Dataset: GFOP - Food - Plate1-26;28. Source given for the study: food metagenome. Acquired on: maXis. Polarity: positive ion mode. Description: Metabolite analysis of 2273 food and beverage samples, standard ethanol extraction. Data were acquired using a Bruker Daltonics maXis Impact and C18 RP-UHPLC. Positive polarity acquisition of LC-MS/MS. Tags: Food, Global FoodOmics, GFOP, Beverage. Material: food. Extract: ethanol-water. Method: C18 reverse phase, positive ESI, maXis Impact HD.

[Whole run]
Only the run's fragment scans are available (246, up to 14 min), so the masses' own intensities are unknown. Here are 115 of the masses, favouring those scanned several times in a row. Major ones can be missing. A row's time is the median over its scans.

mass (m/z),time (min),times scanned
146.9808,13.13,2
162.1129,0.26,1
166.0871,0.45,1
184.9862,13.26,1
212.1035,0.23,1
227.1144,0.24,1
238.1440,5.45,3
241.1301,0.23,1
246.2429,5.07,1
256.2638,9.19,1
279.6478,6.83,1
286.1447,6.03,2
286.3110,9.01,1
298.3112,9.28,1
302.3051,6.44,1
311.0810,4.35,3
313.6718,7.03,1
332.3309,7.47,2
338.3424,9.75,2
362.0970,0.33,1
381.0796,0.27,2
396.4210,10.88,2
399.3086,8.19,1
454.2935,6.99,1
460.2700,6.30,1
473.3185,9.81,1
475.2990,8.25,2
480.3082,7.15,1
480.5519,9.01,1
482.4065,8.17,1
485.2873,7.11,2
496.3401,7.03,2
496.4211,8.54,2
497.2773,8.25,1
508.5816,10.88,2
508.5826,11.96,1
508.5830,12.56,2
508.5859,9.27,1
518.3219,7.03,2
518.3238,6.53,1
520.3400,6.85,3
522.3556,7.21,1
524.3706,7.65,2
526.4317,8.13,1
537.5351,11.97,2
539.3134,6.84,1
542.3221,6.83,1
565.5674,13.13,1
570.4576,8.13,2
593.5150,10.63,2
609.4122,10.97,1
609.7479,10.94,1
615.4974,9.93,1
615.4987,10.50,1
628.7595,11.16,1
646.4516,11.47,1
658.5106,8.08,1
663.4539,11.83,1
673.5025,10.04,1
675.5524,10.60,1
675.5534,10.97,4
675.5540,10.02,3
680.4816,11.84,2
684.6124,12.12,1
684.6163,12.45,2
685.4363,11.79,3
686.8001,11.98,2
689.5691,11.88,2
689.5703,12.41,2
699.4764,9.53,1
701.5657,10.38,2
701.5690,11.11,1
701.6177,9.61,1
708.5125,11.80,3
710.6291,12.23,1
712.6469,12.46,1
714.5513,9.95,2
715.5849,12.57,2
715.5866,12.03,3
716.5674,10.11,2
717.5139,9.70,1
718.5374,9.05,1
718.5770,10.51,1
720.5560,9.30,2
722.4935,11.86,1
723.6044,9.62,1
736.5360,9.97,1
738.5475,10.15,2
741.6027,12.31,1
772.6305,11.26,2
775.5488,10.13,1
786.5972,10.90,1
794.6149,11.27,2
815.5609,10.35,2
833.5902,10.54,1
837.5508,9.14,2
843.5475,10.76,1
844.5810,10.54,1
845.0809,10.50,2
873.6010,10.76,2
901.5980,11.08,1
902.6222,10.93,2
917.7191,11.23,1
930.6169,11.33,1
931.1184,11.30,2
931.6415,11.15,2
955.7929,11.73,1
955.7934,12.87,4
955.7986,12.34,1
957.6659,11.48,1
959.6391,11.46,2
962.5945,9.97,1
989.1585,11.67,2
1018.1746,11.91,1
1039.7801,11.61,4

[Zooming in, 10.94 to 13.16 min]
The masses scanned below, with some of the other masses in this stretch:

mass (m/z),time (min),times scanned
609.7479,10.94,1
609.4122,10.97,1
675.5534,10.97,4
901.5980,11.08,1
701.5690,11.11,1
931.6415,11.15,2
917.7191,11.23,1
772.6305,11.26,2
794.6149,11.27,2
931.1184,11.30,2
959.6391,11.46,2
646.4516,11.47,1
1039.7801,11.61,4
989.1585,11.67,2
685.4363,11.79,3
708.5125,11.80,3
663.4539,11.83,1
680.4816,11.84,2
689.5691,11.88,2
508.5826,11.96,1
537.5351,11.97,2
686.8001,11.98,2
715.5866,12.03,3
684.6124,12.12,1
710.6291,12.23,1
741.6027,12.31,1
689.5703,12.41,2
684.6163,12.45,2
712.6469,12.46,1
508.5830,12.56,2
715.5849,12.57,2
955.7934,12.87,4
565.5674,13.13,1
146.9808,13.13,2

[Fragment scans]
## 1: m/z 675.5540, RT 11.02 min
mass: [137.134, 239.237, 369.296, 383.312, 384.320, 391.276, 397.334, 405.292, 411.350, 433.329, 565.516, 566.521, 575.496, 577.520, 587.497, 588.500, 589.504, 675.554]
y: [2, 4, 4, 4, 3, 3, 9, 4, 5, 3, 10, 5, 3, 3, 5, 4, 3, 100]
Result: Best ion formula, uncertain: C40H76NaO6+. This scan alone may not settle the call.

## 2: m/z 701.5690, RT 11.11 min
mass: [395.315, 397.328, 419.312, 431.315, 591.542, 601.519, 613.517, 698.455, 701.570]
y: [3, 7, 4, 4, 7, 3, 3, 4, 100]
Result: Peaks explained: 613.517 C38H70NaO4+, 601.519 C37H70NaO4+, 431.315 C25H44NaO4+, 395.315 C22H44NaO4+. Best ion formula, uncertain: C42H78NaO6+.

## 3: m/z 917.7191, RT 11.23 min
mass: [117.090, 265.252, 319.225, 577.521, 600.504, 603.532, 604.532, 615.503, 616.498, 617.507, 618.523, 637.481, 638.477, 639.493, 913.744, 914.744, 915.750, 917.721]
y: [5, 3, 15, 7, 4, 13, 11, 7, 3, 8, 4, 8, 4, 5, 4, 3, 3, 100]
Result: Best ion formula, uncertain: C57H98NaO7+. This scan alone may not settle the call.

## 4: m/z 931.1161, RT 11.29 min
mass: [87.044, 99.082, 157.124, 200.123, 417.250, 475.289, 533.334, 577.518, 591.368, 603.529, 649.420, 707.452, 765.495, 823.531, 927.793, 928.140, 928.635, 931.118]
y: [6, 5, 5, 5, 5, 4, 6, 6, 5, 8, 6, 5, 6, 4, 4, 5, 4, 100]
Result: Low-mass fragments fit 99.082 C6H11O+, 87.044 C4H7O2+. No confident formula. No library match.

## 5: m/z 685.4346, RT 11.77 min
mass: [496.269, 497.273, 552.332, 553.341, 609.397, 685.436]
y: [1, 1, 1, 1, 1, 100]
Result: Best ion formula, uncertain: C42H63NaO4P+. This ion alone may not settle the call.

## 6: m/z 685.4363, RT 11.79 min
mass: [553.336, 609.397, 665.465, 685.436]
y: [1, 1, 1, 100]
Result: Best ion formula, uncertain: C42H63NaO4P+. This ion alone may not settle the call.

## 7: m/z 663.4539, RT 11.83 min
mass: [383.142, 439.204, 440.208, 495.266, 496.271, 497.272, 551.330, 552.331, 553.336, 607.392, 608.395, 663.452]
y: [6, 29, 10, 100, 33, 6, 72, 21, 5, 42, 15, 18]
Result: Fragment formulas: 607.392 C38H56O4P+, 551.330 C34H48O4P+, 439.204 C26H32O4P+, 383.142 C22H24O4P+. Neutral formula C42H63O4P ([M+H]+); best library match Tris(2,4-di-tert-butylphenyl)phosphate, SMILES CC(C)(C)c1ccc(OP(=O)(Oc2ccc(C(C)(C)C)cc2C(C)(C)C)Oc2ccc(C(C)(C)C)cc2C(C)(C)C)c(C(C)(C)C)c1. Isomers are not excluded.

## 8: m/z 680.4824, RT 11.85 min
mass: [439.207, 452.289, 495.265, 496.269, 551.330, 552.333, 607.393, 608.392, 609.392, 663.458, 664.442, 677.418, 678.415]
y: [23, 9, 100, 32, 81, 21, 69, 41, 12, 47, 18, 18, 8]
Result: Comes out with scan 7, and together they fit one molecule, C42H63O4P, as [M+H]+ there and [M+NH4]+ here. The ion is then C42H67NO4P+.

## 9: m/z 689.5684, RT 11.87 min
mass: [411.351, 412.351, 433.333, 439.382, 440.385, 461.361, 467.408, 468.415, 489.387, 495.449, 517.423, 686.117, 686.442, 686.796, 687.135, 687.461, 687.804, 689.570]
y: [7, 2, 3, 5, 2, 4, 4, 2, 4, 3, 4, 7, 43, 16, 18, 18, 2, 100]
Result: Peaks explained: 467.408 C27H56NaO4+, 461.361 C27H50NaO4+, 439.382 C27H51O4+. Composition C41H78NaO6+; not identified further.

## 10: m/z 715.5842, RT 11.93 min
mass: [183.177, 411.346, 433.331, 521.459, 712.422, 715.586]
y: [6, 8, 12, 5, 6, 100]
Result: Best ion formula, uncertain: C43H80NaO6+.

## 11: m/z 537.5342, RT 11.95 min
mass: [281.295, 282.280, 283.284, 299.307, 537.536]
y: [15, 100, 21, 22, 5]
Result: Assigned product ions: 299.307 C18H39N2O+, 282.280 C18H36NO+. [M+H]+ of C34H68N2O2; a weak lead is N-[2-(hexadecanoylamino)ethyl]hexadecanamide, CCCCCCCCCCCCCCCC(=O)NCCNC(=O)CCCCCCCCCCCCCCC or something close to it. (p = 0.68) Class: Fatty Acyls.

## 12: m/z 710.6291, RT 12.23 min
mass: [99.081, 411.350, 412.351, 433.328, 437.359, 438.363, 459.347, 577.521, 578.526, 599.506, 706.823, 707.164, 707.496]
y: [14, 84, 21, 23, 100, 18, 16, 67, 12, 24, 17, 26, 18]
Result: Best ion formula, uncertain: C43H84NO6+. The call may need more than this one scan.

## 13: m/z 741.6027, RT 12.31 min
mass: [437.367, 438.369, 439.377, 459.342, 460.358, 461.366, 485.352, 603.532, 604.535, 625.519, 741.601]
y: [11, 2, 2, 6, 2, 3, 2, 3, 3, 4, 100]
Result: Assigned ions: 625.519 C39H70NaO4+, 461.366 C29H49O4+, 439.377 C25H52NaO4+. Composition C45H82NaO6+; not identified further.

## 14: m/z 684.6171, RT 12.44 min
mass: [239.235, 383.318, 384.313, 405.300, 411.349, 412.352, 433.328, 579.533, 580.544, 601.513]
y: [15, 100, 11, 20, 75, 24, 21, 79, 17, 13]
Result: Best ion formula, uncertain: C41H82NO6+.

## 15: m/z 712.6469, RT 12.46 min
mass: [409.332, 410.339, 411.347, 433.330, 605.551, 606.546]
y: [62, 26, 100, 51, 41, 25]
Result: Best ion formula, uncertain: C43H86NO6+.

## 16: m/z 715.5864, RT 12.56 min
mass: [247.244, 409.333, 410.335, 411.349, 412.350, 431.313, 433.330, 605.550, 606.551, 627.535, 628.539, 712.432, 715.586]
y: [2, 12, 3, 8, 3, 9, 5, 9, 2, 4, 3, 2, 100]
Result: Fragment formulas: 605.550 C37H74NaO4+, 433.330 C25H46NaO4+, 411.349 C25H47O4+, 409.333 C25H45O4+, 247.244 C18H31+. Ion C43H80NaO6+, likely [M+Na]+ of C43H80O6; structure open. (p = 0.99)

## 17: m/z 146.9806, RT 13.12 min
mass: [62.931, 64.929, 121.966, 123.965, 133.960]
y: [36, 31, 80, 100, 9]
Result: Likely inorganic or metal-containing ion. (p = 0.80)

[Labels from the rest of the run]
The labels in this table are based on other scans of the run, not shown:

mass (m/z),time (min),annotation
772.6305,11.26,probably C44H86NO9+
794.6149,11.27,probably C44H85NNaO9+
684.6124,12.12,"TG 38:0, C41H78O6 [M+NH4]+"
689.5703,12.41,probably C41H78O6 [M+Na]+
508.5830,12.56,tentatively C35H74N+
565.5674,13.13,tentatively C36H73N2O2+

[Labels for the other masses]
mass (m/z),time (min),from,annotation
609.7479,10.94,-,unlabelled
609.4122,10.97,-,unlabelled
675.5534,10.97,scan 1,tentatively C40H76NaO6+
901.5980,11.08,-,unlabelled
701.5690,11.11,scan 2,tentatively C42H78NaO6+
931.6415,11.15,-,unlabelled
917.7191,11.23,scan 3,tentatively C57H98NaO7+
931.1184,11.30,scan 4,unlabelled
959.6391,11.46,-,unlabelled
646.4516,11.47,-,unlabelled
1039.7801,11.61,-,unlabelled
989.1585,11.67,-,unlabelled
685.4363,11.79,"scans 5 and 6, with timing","probably [M+Na]+ of the molecule that gives 663.4539 (putatively Tris(2,4-di-tert-butylphenyl)phosphate), usually a lab contaminant"
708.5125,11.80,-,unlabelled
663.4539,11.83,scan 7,"putatively Tris(2,4-di-tert-butylphenyl)phosphate, C42H63O4P [M+H]+, usually a lab contaminant"
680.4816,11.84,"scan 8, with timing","probably [M+NH4]+ of the molecule that gives 663.4539 (putatively Tris(2,4-di-tert-butylphenyl)phosphate), usually a lab contaminant"
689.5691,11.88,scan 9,probably C41H78NaO6+
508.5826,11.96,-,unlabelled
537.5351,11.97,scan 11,"tentatively N-[2-(hexadecanoylamino)ethyl]hexadecanamide or an isomer, C34H68N2O2 [M+H]+, usually a lab contaminant"
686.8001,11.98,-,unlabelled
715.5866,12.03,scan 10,tentatively C43H80NaO6+
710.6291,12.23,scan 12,tentatively C43H84NO6+
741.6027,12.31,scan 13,probably C45H82NaO6+
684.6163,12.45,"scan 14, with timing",probably [M+NH4]+ of the molecule that gives 689.5703 (C41H78O6)
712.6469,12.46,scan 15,tentatively C43H86NO6+
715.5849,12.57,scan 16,probably C43H80O6 [M+Na]+
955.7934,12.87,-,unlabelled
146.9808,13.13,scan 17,probably an inorganic or metal-containing ion

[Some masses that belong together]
- At 11.83 min, 3 masses probably come from one molecule, putatively Tris(2,4-di-tert-butylphenyl)phosphate (C42H63O4P), usually a lab contaminant: 663.4539 [M+H]+, 685.4363 [M+Na]+ and 680.4816 [M+NH4]+.
- At 12.41 min, 2 masses probably come from one molecule, C41H78O6: 689.5703 [M+Na]+ and 684.6163 [M+NH4]+.